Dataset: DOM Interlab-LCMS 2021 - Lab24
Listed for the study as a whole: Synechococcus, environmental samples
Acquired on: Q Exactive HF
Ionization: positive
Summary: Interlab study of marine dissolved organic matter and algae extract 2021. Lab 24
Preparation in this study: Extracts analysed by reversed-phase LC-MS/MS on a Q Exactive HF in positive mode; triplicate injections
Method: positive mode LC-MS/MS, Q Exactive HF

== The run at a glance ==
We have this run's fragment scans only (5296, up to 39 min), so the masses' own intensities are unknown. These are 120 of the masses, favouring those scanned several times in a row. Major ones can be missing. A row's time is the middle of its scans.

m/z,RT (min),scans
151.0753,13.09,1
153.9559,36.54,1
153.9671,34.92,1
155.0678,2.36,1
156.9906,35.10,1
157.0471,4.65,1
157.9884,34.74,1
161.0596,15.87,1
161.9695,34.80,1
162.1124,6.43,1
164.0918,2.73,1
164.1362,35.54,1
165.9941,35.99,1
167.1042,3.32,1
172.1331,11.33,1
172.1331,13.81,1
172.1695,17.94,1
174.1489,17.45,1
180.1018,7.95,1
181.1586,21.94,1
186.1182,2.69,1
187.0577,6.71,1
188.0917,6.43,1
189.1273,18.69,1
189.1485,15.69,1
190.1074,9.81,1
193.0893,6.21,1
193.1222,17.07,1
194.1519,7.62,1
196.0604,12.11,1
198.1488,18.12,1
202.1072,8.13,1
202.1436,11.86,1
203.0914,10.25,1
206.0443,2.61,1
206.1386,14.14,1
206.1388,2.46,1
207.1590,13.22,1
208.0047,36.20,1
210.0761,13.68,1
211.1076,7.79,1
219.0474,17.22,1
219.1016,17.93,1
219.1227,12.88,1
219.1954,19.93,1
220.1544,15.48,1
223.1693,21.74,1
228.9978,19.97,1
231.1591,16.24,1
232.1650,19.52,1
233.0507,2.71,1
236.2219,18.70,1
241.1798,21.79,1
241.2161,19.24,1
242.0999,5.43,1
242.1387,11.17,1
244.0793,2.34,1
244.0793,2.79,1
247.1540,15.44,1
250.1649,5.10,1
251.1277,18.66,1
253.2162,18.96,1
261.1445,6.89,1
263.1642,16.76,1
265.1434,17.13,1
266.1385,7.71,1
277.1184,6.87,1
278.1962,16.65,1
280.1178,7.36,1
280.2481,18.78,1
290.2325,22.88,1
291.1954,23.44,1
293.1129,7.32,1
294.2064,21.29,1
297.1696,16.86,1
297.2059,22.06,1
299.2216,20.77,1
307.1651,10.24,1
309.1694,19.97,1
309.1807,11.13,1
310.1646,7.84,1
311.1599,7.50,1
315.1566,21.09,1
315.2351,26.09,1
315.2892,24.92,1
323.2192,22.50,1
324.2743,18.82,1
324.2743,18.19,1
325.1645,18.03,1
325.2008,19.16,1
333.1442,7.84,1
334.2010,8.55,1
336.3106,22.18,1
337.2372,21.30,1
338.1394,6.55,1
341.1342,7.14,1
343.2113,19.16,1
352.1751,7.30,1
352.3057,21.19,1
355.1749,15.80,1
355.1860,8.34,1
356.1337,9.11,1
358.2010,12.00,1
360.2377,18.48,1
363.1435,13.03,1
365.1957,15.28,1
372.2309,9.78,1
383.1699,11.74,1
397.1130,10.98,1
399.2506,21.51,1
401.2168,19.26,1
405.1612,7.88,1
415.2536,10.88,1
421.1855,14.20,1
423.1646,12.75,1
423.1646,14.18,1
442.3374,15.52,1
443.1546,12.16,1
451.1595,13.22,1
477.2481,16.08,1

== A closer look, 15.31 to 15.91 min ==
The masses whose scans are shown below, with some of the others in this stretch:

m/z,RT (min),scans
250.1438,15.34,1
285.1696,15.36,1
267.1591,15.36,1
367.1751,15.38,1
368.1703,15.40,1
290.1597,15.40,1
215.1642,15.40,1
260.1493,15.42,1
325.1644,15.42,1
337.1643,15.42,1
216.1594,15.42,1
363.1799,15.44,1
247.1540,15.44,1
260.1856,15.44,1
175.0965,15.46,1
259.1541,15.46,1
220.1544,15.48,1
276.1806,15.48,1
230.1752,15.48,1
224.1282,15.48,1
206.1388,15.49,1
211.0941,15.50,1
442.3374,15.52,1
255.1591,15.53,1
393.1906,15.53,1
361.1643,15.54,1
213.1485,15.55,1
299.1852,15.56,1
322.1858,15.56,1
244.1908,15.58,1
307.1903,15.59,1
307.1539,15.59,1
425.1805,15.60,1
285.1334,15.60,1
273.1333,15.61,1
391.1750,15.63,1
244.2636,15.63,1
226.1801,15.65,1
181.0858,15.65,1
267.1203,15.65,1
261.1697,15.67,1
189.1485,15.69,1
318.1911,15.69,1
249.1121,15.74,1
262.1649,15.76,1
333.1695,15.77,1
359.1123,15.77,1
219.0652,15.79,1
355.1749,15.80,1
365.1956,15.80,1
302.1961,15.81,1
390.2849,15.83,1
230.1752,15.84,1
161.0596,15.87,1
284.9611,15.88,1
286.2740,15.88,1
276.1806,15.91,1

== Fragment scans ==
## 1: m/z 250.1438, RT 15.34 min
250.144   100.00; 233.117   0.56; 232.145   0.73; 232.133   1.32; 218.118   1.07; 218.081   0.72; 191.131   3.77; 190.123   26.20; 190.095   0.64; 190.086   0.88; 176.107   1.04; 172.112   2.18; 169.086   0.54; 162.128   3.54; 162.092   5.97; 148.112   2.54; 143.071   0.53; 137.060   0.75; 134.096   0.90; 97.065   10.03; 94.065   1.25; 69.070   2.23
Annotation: Ion formula C14H20NO3+; adduct and structure open.
Peak assignments:
- m/z 250.144 C14H20NO3+ (precursor)
- m/z 232.133 C14H18NO2+ (loss of H2O)
- m/z 218.118 C13H16NO2+ (loss of CH4O)
- m/z 191.131 C12H17NO+•
- m/z 190.123 C12H16NO+ (loss of C2H4O2)
- m/z 172.112 C12H14N+ (loss of C2H6O3)
- m/z 162.128 C11H16N+ (loss of C3H4O3)
- m/z 162.092 C10H12NO+ (loss of C4H8O2)
- m/z 148.112 C10H14N+
- m/z 97.065 C6H9O+
- m/z 94.065 C6H8N+
- m/z 69.070 C5H9+

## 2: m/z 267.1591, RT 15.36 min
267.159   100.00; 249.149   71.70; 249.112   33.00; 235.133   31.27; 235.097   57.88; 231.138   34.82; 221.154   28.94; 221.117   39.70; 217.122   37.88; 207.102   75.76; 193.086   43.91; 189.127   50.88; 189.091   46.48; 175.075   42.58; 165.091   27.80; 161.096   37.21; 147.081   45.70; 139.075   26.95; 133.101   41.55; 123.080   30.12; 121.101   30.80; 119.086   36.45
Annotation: Ion formula C15H23O4+; adduct and structure open.
Peak assignments:
- m/z 267.159 C15H23O4+ (precursor)
- m/z 249.149 C15H21O3+ (loss of H2O)
- m/z 235.133 C14H19O3+ (loss of CH4O)
- m/z 231.138 C15H19O2+ (loss of 2 H2O)
- m/z 221.154 C14H21O2+ (loss of CH2O2)
- m/z 221.117 C13H17O3+ (loss of C2H6O)
- m/z 217.122 C14H17O2+
- m/z 207.102 C12H15O3+ (loss of C3H8O)
- m/z 193.086 C11H13O3+ (loss of C4H10O)
- m/z 189.127 C13H17O+ (loss of C2H6O3)
- m/z 189.091 C12H13O2+
- m/z 165.091 C10H13O2+
- m/z 161.096 C11H13O+
- m/z 147.081 C10H11O+
- m/z 139.075 C8H11O2+
- m/z 133.101 C10H13+
- m/z 123.080 C8H11O+
- m/z 121.101 C9H13+
- m/z 119.086 C9H11+

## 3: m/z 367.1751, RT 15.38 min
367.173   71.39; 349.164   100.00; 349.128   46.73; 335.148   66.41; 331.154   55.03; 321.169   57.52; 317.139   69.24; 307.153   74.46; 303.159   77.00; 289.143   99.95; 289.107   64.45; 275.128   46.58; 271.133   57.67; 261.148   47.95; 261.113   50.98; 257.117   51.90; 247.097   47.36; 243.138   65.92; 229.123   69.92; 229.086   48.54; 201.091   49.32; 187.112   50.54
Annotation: Ion C19H27O7+, likely [M+H]+ of C19H26O7; structure open.
Peak assignments:
- m/z 367.173 C19H27O7+ (precursor)
- m/z 349.164 C19H25O6+ (loss of H2O)
- m/z 331.154 C19H23O5+ (loss of 2 H2O)
- m/z 321.169 C18H25O5+ (loss of CH2O2)
- m/z 317.139 C18H21O5+
- m/z 307.153 C17H23O5+ (loss of C2H4O2)
- m/z 303.159 C18H23O4+ (loss of CH2O2 + H2O)
- m/z 289.143 C17H21O4+ (loss of C2H6O3)
- m/z 289.107 C16H17O5+
- m/z 275.128 C16H19O4+ (loss of C3H8O3)
- m/z 271.133 C17H19O3+
- m/z 261.148 C16H21O3+
- m/z 261.113 C15H17O4+
- m/z 257.117 C16H17O3+
- m/z 247.097 C14H15O4+
- m/z 243.138 C16H19O2+
- m/z 229.123 C15H17O2+
- m/z 201.091 C13H13O2+
- m/z 187.112 C13H15O+

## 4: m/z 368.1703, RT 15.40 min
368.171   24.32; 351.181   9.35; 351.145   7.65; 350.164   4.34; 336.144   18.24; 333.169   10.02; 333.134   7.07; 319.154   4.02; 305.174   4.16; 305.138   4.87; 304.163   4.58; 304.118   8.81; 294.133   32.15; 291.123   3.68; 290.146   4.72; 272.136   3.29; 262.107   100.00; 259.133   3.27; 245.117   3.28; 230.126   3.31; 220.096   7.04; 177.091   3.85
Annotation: Best ion formula, uncertain: C18H26NO7+.
Peak assignments:
- m/z 368.171 C18H26NO7+ (precursor)
- m/z 351.145 C18H23O7+ (loss of NH3)
- m/z 336.144 C17H22NO6+ (loss of CH4O)
- m/z 333.134 C18H21O6+ (loss of H2O + NH3)
- m/z 305.138 C17H21O5+ (loss of CH5NO2)
- m/z 304.118 C16H18NO5+
- m/z 294.133 C15H20NO5+ (loss of C3H6O2)
- m/z 262.107 C14H16NO4+
- m/z 220.096 C12H14NO3+

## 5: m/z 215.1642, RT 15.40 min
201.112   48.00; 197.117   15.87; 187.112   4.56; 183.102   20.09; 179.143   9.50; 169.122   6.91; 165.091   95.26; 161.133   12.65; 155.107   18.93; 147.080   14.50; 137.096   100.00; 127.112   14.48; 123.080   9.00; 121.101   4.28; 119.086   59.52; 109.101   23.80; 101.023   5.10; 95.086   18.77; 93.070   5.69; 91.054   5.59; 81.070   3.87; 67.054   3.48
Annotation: Ion C12H23O3+, likely [M+H]+ of C12H22O3; structure open.
Peak assignments:
- m/z 179.143 C12H19O+ (loss of 2 H2O)
- m/z 169.122 C10H17O2+ (loss of C2H6O)
- m/z 161.133 C12H17+ (loss of 3 H2O)
- m/z 155.107 C9H15O2+ (loss of C3H8O)
- m/z 137.096 C9H13O+
- m/z 127.112 C8H15O+ (loss of C4H8O2)
- m/z 121.101 C9H13+
- m/z 119.086 C9H11+
- m/z 109.101 C8H13+
- m/z 101.023 C4H5O3+
- m/z 95.086 C7H11+
- m/z 93.070 C7H9+
- m/z 91.054 C7H7+

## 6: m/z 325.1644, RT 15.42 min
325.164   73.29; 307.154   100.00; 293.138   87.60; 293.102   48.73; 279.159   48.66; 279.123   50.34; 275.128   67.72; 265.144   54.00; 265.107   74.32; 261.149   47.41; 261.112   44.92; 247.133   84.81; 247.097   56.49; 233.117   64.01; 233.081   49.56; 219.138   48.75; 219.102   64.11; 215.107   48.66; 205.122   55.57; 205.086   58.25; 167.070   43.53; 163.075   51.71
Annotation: Ion C17H25O6+, likely [M+H]+ of C17H24O6; structure open.
Peak assignments:
- m/z 325.164 C17H25O6+ (precursor)
- m/z 307.154 C17H23O5+ (loss of H2O)
- m/z 293.138 C16H21O5+ (loss of CH4O)
- m/z 279.159 C16H23O4+ (loss of CH2O2)
- m/z 279.123 C15H19O5+ (loss of C2H6O)
- m/z 275.128 C16H19O4+
- m/z 265.144 C15H21O4+ (loss of C2H4O2)
- m/z 265.107 C14H17O5+ (loss of C3H8O)
- m/z 261.149 C16H21O3+ (loss of CH2O2 + H2O)
- m/z 261.112 C15H17O4+
- m/z 247.133 C15H19O3+ (loss of C2H6O3)
- m/z 247.097 C14H15O4+
- m/z 233.117 C14H17O3+ (loss of C3H8O3)
- m/z 219.138 C14H19O2+
- m/z 219.102 C13H15O3+
- m/z 215.107 C14H15O2+
- m/z 205.122 C13H17O2+
- m/z 205.086 C12H13O3+
- m/z 167.070 C9H11O3+
- m/z 163.075 C10H11O2+

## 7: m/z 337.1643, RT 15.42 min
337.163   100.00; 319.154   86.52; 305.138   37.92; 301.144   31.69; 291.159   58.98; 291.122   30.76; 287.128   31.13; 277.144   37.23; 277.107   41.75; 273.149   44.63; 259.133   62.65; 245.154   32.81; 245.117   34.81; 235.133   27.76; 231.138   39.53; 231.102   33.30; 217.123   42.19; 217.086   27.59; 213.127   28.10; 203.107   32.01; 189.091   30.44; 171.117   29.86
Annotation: Ion C18H25O6+, likely [M+H]+ of C18H24O6; structure open.
Peak assignments:
- m/z 337.163 C18H25O6+ (precursor)
- m/z 319.154 C18H23O5+ (loss of H2O)
- m/z 305.138 C17H21O5+ (loss of CH4O)
- m/z 301.144 C18H21O4+ (loss of 2 H2O)
- m/z 291.159 C17H23O4+ (loss of CH2O2)
- m/z 291.122 C16H19O5+ (loss of C2H6O)
- m/z 287.128 C17H19O4+
- m/z 277.144 C16H21O4+ (loss of C2H4O2)
- m/z 277.107 C15H17O5+ (loss of C3H8O)
- m/z 273.149 C17H21O3+ (loss of CH2O2 + H2O)
- m/z 259.133 C16H19O3+ (loss of C2H6O3)
- m/z 245.154 C16H21O2+ (loss of C2H4O4)
- m/z 245.117 C15H17O3+ (loss of C3H8O3)
- m/z 235.133 C14H19O3+
- m/z 231.138 C15H19O2+
- m/z 231.102 C14H15O3+
- m/z 217.123 C14H17O2+
- m/z 217.086 C13H13O3+
- m/z 213.127 C15H17O+
- m/z 203.107 C13H15O2+
- m/z 189.091 C12H13O2+
- m/z 171.117 C13H15+

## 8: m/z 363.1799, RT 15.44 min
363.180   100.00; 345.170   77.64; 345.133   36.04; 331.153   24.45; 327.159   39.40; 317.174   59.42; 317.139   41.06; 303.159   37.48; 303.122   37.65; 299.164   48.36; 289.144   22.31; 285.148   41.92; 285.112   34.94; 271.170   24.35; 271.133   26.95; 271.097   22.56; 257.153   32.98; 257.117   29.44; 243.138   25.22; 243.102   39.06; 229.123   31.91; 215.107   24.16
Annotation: Ion C20H27O6+, likely [M+H]+ of C20H26O6; structure open.
Peak assignments:
- m/z 363.180 C20H27O6+ (precursor)
- m/z 345.170 C20H25O5+ (loss of H2O)
- m/z 327.159 C20H23O4+ (loss of 2 H2O)
- m/z 317.174 C19H25O4+ (loss of CH2O2)
- m/z 317.139 C18H21O5+ (loss of C2H6O)
- m/z 303.159 C18H23O4+ (loss of C2H4O2)
- m/z 303.122 C17H19O5+ (loss of C3H8O)
- m/z 299.164 C19H23O3+ (loss of CH2O2 + H2O)
- m/z 289.144 C17H21O4+ (loss of C3H6O2)
- m/z 285.148 C18H21O3+ (loss of C2H6O3)
- m/z 285.112 C17H17O4+
- m/z 271.170 C18H23O2+ (loss of C2H4O4)
- m/z 271.133 C17H19O3+ (loss of C3H8O3)
- m/z 257.153 C17H21O2+
- m/z 257.117 C16H17O3+
- m/z 243.138 C16H19O2+
- m/z 243.102 C15H15O3+
- m/z 229.123 C15H17O2+
- m/z 215.107 C14H15O2+

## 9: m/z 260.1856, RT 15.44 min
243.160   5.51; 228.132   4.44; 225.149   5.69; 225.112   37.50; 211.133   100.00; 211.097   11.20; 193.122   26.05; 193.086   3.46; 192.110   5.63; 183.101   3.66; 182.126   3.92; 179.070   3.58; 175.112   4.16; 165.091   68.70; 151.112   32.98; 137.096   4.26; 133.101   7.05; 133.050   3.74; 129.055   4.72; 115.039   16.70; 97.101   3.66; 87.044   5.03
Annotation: Ion C13H26NO4+, likely [M+NH4]+ of C13H22O4; structure open.
Peak assignments:
- m/z 243.160 C13H23O4+ (loss of NH3)
- m/z 225.149 C13H21O3+ (loss of H2O + NH3)
- m/z 211.133 C12H19O3+
- m/z 193.122 C12H17O2+
- m/z 175.112 C12H15O+
- m/z 165.091 C10H13O2+
- m/z 151.112 C10H15O+
- m/z 137.096 C9H13O+
- m/z 133.101 C10H13+
- m/z 129.055 C6H9O3+
- m/z 115.039 C5H7O3+
- m/z 87.044 C4H7O2+

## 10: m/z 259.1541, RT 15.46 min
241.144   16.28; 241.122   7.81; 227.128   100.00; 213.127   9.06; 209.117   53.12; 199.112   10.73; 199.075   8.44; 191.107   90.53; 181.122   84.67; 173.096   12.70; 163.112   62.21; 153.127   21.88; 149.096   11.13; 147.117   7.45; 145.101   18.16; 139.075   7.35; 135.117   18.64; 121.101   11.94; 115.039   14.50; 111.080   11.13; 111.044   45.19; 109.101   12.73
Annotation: Ion C13H23O5+, likely [M+H]+ of C13H22O5; structure open.
Peak assignments:
- m/z 241.144 C13H21O4+ (loss of H2O)
- m/z 227.128 C12H19O4+ (loss of CH4O)
- m/z 209.117 C12H17O3+
- m/z 191.107 C12H15O2+
- m/z 181.122 C11H17O2+ (loss of C2H6O3)
- m/z 173.096 C12H13O+
- m/z 163.112 C11H15O+
- m/z 153.127 C10H17O+
- m/z 149.096 C10H13O+
- m/z 147.117 C11H15+
- m/z 145.101 C11H13+
- m/z 139.075 C8H11O2+
- m/z 135.117 C10H15+
- m/z 121.101 C9H13+
- m/z 115.039 C5H7O3+
- m/z 111.080 C7H11O+
- m/z 111.044 C6H7O2+
- m/z 109.101 C8H13+

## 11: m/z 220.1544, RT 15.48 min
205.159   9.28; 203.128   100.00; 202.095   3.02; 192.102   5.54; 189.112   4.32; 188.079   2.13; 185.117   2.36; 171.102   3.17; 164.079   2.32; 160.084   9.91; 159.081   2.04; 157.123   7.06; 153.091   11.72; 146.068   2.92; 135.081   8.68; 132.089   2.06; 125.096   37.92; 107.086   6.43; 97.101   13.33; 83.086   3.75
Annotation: Ion C10H22NO4+, likely [M+NH4]+ of C10H18O4; structure open.
Chance of each structure for C10H18O4 [M+NH4]+:
- COC(=O)CCCCCCCC(=O)O, p=23%
- Sebacic acid, O=C(O)CCCCCCCCC(=O)O, p=21%
- not listed, p=56%
Peak assignments:
- m/z 203.128 C10H19O4+ (loss of NH3)
- m/z 189.112 C9H17O4+ (loss of CH5N)
- m/z 157.123 C9H17O2+ (loss of CH5NO2)
- m/z 153.091 C9H13O2+
- m/z 135.081 C9H11O+
- m/z 125.096 C8H13O+
- m/z 107.086 C8H11+
- m/z 97.101 C7H13+

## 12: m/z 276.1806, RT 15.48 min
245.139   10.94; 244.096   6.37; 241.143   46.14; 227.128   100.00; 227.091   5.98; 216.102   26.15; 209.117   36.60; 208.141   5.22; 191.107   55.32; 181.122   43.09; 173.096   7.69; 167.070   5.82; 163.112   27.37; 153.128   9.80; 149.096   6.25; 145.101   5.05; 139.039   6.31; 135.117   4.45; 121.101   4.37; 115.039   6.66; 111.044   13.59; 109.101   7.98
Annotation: Ion C13H26NO5+, likely [M+NH4]+ of C13H22O5; structure open.
Peak assignments:
- m/z 245.139 C12H21O5+ (loss of CH5N)
- m/z 241.143 C13H21O4+ (loss of H2O + NH3)
- m/z 227.128 C12H19O4+
- m/z 209.117 C12H17O3+
- m/z 191.107 C12H15O2+
- m/z 181.122 C11H17O2+
- m/z 173.096 C12H13O+
- m/z 163.112 C11H15O+
- m/z 153.128 C10H17O+
- m/z 149.096 C10H13O+
- m/z 145.101 C11H13+
- m/z 139.039 C7H7O3+
- m/z 135.117 C10H15+
- m/z 121.101 C9H13+
- m/z 115.039 C5H7O3+
- m/z 111.044 C6H7O2+
- m/z 109.101 C8H13+

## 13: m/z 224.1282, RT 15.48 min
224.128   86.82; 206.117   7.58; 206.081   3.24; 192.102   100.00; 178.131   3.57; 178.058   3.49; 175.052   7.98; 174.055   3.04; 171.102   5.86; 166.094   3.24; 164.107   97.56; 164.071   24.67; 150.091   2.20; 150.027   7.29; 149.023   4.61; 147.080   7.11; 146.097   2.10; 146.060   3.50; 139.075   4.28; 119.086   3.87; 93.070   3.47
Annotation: Ion formula C12H18NO3+; adduct and structure open.
Peak assignments:
- m/z 224.128 C12H18NO3+ (precursor)
- m/z 206.117 C12H16NO2+ (loss of H2O)
- m/z 192.102 C11H14NO2+ (loss of CH4O)
- m/z 171.102 C9H15O3+ (loss of C3H3N)
- m/z 164.107 C10H14NO+ (loss of C2H4O2)
- m/z 164.071 C9H10NO2+ (loss of C3H8O)
- m/z 147.080 C10H11O+ (loss of C2H7NO2)
- m/z 139.075 C8H11O2+ (loss of C4H7NO)

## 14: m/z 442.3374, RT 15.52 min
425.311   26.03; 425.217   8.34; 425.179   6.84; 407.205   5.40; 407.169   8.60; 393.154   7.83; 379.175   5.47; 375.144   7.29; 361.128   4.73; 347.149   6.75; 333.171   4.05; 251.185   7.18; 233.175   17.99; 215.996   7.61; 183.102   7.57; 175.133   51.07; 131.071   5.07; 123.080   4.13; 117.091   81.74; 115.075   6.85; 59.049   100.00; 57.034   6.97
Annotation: Likely PPG (7), CC(O)COC(C)COC(C)COC(C)COC(C)COC(C)COC(C)CO (C21H44O8, [M+NH4]+). Likely class: Organooxygen compounds.
Chance of each structure for C21H44O8 [M+NH4]+:
- PPG (7), CC(O)COC(C)COC(C)COC(C)COC(C)COC(C)COC(C)CO, p=82%
- CC(O)COCC(C)OCC(C)OCC(C)OCC(C)OCC(C)OCC(C)O, p=3%
- not listed, p=15%
Peak assignments:
- m/z 425.311 C21H45O8+ (loss of NH3)
- m/z 251.185 C12H27O5+
- m/z 233.175 C12H25O4+
- m/z 183.102 C10H15O3+
- m/z 175.133 C9H19O3+
- m/z 131.071 C6H11O3+
- m/z 123.080 C8H11O+
- m/z 117.091 C6H13O2+
- m/z 115.075 C6H11O2+
- m/z 59.049 C3H7O+
- m/z 57.034 C3H5O+

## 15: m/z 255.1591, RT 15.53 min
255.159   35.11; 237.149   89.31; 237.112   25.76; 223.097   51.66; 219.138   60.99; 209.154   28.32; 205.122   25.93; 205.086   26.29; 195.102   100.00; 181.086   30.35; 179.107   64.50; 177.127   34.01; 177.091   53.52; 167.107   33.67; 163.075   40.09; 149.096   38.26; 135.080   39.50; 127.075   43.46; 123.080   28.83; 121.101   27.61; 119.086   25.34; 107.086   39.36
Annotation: Ion formula C14H23O4+; adduct and structure open.
Peak assignments:
- m/z 255.159 C14H23O4+ (precursor)
- m/z 237.149 C14H21O3+ (loss of H2O)
- m/z 219.138 C14H19O2+ (loss of 2 H2O)
- m/z 209.154 C13H21O2+ (loss of CH2O2)
- m/z 205.122 C13H17O2+
- m/z 195.102 C11H15O3+ (loss of C3H8O)
- m/z 181.086 C10H13O3+ (loss of C4H10O)
- m/z 179.107 C11H15O2+ (loss of C3H8O2)
- m/z 177.127 C12H17O+ (loss of C2H6O3)
- m/z 177.091 C11H13O2+
- m/z 167.107 C10H15O2+ (loss of C4H8O2)
- m/z 149.096 C10H13O+
- m/z 135.080 C9H11O+
- m/z 127.075 C7H11O2+
- m/z 123.080 C8H11O+
- m/z 121.101 C9H13+
- m/z 119.086 C9H11+
- m/z 107.086 C8H11+

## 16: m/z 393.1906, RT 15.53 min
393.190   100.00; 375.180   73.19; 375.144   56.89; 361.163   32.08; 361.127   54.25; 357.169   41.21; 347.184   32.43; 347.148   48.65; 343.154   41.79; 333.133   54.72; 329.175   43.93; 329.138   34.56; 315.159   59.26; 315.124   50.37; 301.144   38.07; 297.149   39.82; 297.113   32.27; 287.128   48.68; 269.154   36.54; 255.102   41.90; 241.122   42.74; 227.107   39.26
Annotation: Ion formula C21H29O7+; adduct and structure open.
Peak assignments:
- m/z 393.190 C21H29O7+ (precursor)
- m/z 375.180 C21H27O6+ (loss of H2O)
- m/z 357.169 C21H25O5+ (loss of 2 H2O)
- m/z 347.148 C19H23O6+ (loss of C2H6O)
- m/z 343.154 C20H23O5+
- m/z 333.133 C18H21O6+ (loss of C3H8O)
- m/z 329.175 C20H25O4+ (loss of CH2O2 + H2O)
- m/z 329.138 C19H21O5+
- m/z 315.159 C19H23O4+ (loss of C2H6O3)
- m/z 315.124 C18H19O5+
- m/z 301.144 C18H21O4+ (loss of C3H8O3)
- m/z 297.149 C19H21O3+
- m/z 297.113 C18H17O4+
- m/z 287.128 C17H19O4+
- m/z 269.154 C18H21O2+
- m/z 241.122 C16H17O2+
- m/z 227.107 C15H15O2+

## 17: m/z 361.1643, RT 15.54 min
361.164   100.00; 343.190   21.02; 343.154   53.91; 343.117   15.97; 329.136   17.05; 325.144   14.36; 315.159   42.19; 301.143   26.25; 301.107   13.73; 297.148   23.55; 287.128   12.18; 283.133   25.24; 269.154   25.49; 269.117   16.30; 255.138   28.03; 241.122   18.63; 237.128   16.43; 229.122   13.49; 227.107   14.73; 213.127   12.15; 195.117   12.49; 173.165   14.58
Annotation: Ion formula C20H25O6+; adduct and structure open.
Peak assignments:
- m/z 361.164 C20H25O6+ (precursor)
- m/z 343.154 C20H23O5+ (loss of H2O)
- m/z 325.144 C20H21O4+ (loss of 2 H2O)
- m/z 315.159 C19H23O4+ (loss of CH2O2)
- m/z 301.143 C18H21O4+ (loss of C2H4O2)
- m/z 301.107 C17H17O5+ (loss of C3H8O)
- m/z 297.148 C19H21O3+ (loss of CH2O2 + H2O)
- m/z 287.128 C17H19O4+ (loss of C3H6O2)
- m/z 283.133 C18H19O3+ (loss of C2H6O3)
- m/z 269.154 C18H21O2+ (loss of C2H4O4)
- m/z 269.117 C17H17O3+ (loss of C3H8O3)
- m/z 255.138 C17H19O2+
- m/z 241.122 C16H17O2+
- m/z 237.128 C17H17O+
- m/z 229.122 C15H17O2+
- m/z 227.107 C15H15O2+
- m/z 213.127 C15H17O+
- m/z 195.117 C15H15+

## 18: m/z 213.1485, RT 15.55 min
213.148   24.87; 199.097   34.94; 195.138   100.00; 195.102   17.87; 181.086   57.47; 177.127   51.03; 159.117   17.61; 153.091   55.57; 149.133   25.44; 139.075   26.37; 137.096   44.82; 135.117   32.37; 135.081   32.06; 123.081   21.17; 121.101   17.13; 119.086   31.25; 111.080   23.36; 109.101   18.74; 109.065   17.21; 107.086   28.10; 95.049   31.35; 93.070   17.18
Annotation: Ion C12H21O3+, likely [M+H]+ of C12H20O3; structure open.
Peak assignments:
- m/z 213.148 C12H21O3+ (precursor)
- m/z 195.138 C12H19O2+ (loss of H2O)
- m/z 177.127 C12H17O+ (loss of 2 H2O)
- m/z 159.117 C12H15+ (loss of 3 H2O)
- m/z 153.091 C9H13O2+ (loss of C3H8O)
- m/z 149.133 C11H17+ (loss of CH2O2 + H2O)
- m/z 139.075 C8H11O2+ (loss of C4H10O)
- m/z 137.096 C9H13O+ (loss of C3H8O2)
- m/z 135.117 C10H15+ (loss of C2H6O3)
- m/z 135.081 C9H11O+
- m/z 123.081 C8H11O+ (loss of C4H10O2)
- m/z 121.101 C9H13+ (loss of C3H8O3)
- m/z 119.086 C9H11+
- m/z 111.080 C7H11O+
- m/z 109.101 C8H13+
- m/z 109.065 C7H9O+
- m/z 107.086 C8H11+
- m/z 95.049 C6H7O+
- m/z 93.070 C7H9+

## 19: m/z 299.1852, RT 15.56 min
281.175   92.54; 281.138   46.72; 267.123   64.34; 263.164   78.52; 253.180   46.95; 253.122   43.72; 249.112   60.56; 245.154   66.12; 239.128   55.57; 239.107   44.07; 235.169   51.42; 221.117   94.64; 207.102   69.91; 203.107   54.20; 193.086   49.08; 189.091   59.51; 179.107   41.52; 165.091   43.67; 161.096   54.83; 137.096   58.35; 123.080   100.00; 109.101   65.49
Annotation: Ion formula C16H27O5+; adduct and structure open.
Peak assignments:
- m/z 281.175 C16H25O4+ (loss of H2O)
- m/z 263.164 C16H23O3+ (loss of 2 H2O)
- m/z 253.180 C15H25O3+ (loss of CH2O2)
- m/z 245.154 C16H21O2+ (loss of 3 H2O)
- m/z 239.128 C13H19O4+ (loss of C3H8O)
- m/z 235.169 C15H23O2+ (loss of CH2O2 + H2O)
- m/z 221.117 C13H17O3+
- m/z 203.107 C13H15O2+
- m/z 179.107 C11H15O2+
- m/z 165.091 C10H13O2+
- m/z 161.096 C11H13O+
- m/z 137.096 C9H13O+
- m/z 123.080 C8H11O+
- m/z 109.101 C8H13+

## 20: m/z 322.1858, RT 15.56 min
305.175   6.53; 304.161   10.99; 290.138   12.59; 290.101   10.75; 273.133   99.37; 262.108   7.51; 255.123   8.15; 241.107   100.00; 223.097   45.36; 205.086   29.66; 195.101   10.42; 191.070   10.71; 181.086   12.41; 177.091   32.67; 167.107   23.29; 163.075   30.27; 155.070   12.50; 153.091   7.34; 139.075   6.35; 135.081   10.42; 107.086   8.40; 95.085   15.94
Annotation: Ion C14H28NO7+, likely [M+NH4]+ of C14H24O7; structure open.
Peak assignments:
- m/z 273.133 C13H21O6+
- m/z 255.123 C13H19O5+
- m/z 241.107 C12H17O5+
- m/z 223.097 C12H15O4+
- m/z 205.086 C12H13O3+
- m/z 195.101 C11H15O3+
- m/z 191.070 C11H11O3+
- m/z 177.091 C11H13O2+
- m/z 167.107 C10H15O2+
- m/z 163.075 C10H11O2+
- m/z 155.070 C8H11O3+
- m/z 153.091 C9H13O2+
- m/z 139.075 C8H11O2+
- m/z 135.081 C9H11O+
- m/z 107.086 C8H11+
- m/z 95.085 C7H11+

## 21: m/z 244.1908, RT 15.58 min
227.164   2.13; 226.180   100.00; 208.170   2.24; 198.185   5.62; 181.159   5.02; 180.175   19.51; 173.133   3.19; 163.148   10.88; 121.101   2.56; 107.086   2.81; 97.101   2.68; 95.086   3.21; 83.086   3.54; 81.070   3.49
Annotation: Ion C13H26NO3+, likely [M+H]+ of C13H25NO3; structure open. Likely class: Fatty Acyls.
Chance of each structure for C13H25NO3 [M+H]+:
- 13-amino-13-oxotridecanoic acid, NC(=O)CCCCCCCCCCCC(=O)O (in silico), p=21%
- not listed, p=79%
Peak assignments:
- m/z 226.180 C13H24NO2+ (loss of H2O)
- m/z 198.185 C12H24NO+ (loss of CH2O2)
- m/z 181.159 C12H21O+ (loss of CH5NO2)
- m/z 180.175 C12H22N+ (loss of CH2O2 + H2O)
- m/z 163.148 C12H19+

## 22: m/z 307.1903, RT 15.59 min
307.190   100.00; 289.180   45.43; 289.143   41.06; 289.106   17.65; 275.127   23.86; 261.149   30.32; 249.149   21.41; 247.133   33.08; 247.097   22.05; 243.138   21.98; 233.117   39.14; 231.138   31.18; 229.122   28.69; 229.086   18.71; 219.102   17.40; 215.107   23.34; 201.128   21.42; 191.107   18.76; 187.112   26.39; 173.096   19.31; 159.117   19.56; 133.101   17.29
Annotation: Ion formula C18H27O4+; adduct and structure open.
Peak assignments:
- m/z 307.190 C18H27O4+ (precursor)
- m/z 289.180 C18H25O3+ (loss of H2O)
- m/z 261.149 C16H21O3+ (loss of C2H6O)
- m/z 249.149 C15H21O3+ (loss of C3H6O)
- m/z 247.133 C15H19O3+ (loss of C3H8O)
- m/z 243.138 C16H19O2+
- m/z 233.117 C14H17O3+ (loss of C4H10O)
- m/z 231.138 C15H19O2+ (loss of C3H8O2)
- m/z 229.122 C15H17O2+
- m/z 219.102 C13H15O3+ (loss of C5H12O)
- m/z 201.128 C14H17O+
- m/z 191.107 C12H15O2+
- m/z 187.112 C13H15O+
- m/z 173.096 C12H13O+
- m/z 159.117 C12H15+
- m/z 133.101 C10H13+

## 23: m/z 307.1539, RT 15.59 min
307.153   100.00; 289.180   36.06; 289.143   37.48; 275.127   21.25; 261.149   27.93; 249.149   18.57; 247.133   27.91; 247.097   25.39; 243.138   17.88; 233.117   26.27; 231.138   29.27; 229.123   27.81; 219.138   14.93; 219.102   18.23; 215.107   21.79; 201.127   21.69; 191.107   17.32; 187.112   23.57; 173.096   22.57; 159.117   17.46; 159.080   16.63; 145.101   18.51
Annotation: Ion C17H23O5+, likely [M+H]+ of C17H22O5; structure open.
Chance of each structure for C17H22O5 [M+H]+:
- Tenulin, CC1CC2OC(=O)C3(C)C2C(OC3(C)O)C2(C)C(=O)C=CC12, p=39%
- CC1CCC23C4C(=O)OC2(C1)OC1OC(=O)C4C1(C)C3(C)C, p=5%
- not listed, p=56%
Peak assignments:
- m/z 307.153 C17H23O5+ (precursor)
- m/z 289.143 C17H21O4+ (loss of H2O)
- m/z 261.149 C16H21O3+ (loss of CH2O2)
- m/z 249.149 C15H21O3+ (loss of C2H2O2)
- m/z 247.133 C15H19O3+ (loss of C2H4O2)
- m/z 247.097 C14H15O4+ (loss of C3H8O)
- m/z 243.138 C16H19O2+ (loss of CH2O2 + H2O)
- m/z 233.117 C14H17O3+ (loss of C3H6O2)
- m/z 231.138 C15H19O2+ (loss of C2H4O3)
- m/z 229.123 C15H17O2+ (loss of C2H6O3)
- m/z 219.138 C14H19O2+ (loss of C3H4O3)
- m/z 219.102 C13H15O3+ (loss of C4H8O2)
- m/z 215.107 C14H15O2+ (loss of C3H8O3)
- m/z 201.127 C14H17O+
- m/z 191.107 C12H15O2+
- m/z 187.112 C13H15O+
- m/z 173.096 C12H13O+
- m/z 159.117 C12H15+
- m/z 159.080 C11H11O+
- m/z 145.101 C11H13+

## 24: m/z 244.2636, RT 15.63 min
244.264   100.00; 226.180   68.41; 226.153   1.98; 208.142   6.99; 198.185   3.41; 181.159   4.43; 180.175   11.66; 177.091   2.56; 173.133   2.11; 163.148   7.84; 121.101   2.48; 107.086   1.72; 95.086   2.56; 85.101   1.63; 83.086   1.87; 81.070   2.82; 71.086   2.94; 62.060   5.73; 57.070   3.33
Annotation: Best ion formula, uncertain: C15H34NO+. This scan alone may not settle the call.

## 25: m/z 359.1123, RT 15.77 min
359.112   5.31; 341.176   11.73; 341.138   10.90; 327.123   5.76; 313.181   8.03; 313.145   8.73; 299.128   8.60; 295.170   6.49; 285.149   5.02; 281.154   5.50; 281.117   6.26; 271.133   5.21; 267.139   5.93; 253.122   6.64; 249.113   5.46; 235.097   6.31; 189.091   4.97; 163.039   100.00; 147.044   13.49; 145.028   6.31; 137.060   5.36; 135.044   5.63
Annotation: Best ion formula, uncertain: C19H19O7+.
Peak assignments:
- m/z 359.112 C19H19O7+ (precursor)
- m/z 281.117 C18H17O3+ (loss of CH2O4)
- m/z 271.133 C17H19O3+ (loss of C2O4)
- m/z 253.122 C17H17O2+
- m/z 235.097 C13H15O4+
- m/z 189.091 C12H13O2+
- m/z 163.039 C9H7O3+
- m/z 147.044 C9H7O2+
- m/z 145.028 C9H5O2+
- m/z 137.060 C8H9O2+
- m/z 135.044 C8H7O2+

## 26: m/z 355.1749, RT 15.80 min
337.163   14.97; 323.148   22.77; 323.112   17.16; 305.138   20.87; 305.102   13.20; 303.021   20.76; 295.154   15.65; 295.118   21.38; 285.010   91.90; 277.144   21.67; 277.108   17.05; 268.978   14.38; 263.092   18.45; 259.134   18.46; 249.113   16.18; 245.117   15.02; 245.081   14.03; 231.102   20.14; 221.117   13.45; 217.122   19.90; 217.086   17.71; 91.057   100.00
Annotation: Best ion formula, uncertain: C18H27O7+. Another ion of the same compound would help confirm this.
Peak assignments:
- m/z 323.148 C17H23O6+ (loss of CH4O)
- m/z 305.138 C17H21O5+
- m/z 295.154 C16H23O5+ (loss of C2H4O2)
- m/z 295.118 C15H19O6+ (loss of C3H8O)
- m/z 277.144 C16H21O4+ (loss of C2H6O3)
- m/z 277.108 C15H17O5+
- m/z 259.134 C16H19O3+
- m/z 249.113 C14H17O4+
- m/z 245.117 C15H17O3+
- m/z 221.117 C13H17O3+
- m/z 217.122 C14H17O2+

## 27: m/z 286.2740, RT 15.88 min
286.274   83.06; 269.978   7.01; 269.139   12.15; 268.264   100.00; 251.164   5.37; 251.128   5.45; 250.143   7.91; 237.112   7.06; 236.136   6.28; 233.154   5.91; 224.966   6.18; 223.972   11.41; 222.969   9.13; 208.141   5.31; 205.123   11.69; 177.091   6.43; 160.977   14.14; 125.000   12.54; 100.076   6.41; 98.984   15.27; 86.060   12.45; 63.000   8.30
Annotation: Ion C17H36NO2+, likely [M+H]+ of C17H35NO2; structure open.
Chance of each structure for C17H35NO2 [M+H]+:
- CCCCCCCCCCCCCNCCCC(=O)O, p=10%
- not listed, p=90%
Peak assignments:
- m/z 286.274 C17H36NO2+ (precursor)
- m/z 268.264 C17H34NO+ (loss of H2O)
- m/z 100.076 C5H10NO+
- m/z 86.060 C4H8NO+

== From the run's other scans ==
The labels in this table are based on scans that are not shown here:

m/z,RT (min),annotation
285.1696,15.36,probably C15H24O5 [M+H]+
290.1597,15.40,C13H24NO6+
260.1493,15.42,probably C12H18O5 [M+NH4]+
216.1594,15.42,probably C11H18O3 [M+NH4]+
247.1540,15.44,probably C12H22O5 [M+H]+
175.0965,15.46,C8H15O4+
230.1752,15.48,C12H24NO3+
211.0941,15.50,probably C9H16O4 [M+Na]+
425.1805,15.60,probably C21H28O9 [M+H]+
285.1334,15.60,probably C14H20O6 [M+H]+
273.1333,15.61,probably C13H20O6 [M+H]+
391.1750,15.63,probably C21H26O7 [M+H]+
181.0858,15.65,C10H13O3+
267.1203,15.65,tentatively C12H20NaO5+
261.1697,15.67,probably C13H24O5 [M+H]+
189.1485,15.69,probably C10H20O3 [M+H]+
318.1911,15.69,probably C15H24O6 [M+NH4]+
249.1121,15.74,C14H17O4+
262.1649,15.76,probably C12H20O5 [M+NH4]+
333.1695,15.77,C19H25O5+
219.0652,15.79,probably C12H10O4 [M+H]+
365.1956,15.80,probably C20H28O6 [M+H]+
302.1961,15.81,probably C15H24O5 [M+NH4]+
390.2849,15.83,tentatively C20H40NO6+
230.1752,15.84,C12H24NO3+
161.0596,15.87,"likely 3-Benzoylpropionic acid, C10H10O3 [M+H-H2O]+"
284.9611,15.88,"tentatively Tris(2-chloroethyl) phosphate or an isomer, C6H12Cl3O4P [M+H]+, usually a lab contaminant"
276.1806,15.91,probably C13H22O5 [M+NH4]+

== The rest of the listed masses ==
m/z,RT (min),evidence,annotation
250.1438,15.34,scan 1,C14H20NO3+
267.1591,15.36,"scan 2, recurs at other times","C15H23O4+ (perhaps background, or a peak's tail)"
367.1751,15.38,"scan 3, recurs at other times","probably C19H26O7 [M+H]+ (perhaps background, or a peak's tail)"
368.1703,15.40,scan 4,tentatively C18H26NO7+
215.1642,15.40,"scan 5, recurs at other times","probably C12H22O3 [M+H]+ (perhaps background, or a peak's tail)"
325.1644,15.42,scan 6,probably C17H24O6 [M+H]+
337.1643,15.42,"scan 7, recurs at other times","probably C18H24O6 [M+H]+ (perhaps background, or a peak's tail)"
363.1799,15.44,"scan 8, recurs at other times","probably C20H26O6 [M+H]+ (perhaps background, or a peak's tail)"
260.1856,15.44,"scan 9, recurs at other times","probably C13H22O4 [M+NH4]+ (perhaps background, or a peak's tail)"
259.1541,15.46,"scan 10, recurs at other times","probably C13H22O5 [M+H]+ (perhaps background, or a peak's tail)"
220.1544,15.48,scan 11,probably C10H18O4 [M+NH4]+
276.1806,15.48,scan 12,probably C13H22O5 [M+NH4]+
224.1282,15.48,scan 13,C12H18NO3+
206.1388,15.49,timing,probably [M+NH4]+ of the molecule that gives 211.0941 (C9H16O4)
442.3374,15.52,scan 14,"likely PPG (7), C21H44O8 [M+NH4]+, usually a lab contaminant"
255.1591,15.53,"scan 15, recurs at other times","C14H23O4+ (perhaps background, or a peak's tail)"
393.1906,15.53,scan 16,C21H29O7+
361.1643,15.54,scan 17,C20H25O6+
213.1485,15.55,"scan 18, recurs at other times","probably C12H20O3 [M+H]+ (perhaps background, or a peak's tail)"
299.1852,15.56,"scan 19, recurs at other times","C16H27O5+ (perhaps background, or a peak's tail)"
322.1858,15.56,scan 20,probably C14H24O7 [M+NH4]+
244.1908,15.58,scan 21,probably C13H25NO3 [M+H]+
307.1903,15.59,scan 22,C18H27O4+
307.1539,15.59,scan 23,probably C17H22O5 [M+H]+
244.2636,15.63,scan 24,tentatively C15H34NO+
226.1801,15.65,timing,probably [M+H-H2O]+ of the molecule that gives 244.1908 (C13H25NO3)
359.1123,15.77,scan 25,tentatively C19H19O7+
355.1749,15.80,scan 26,tentatively C18H27O7+
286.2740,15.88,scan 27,probably C17H35NO2 [M+H]+

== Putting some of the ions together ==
- At 15.50 min, 2 masses probably come from one molecule, C9H16O4: 211.0941 [M+Na]+ and 206.1388 [M+NH4]+.
- At 15.58 min, 2 masses probably come from one molecule, C13H25NO3: 244.1908 [M+H]+ and 226.1801 [M+H-H2O]+.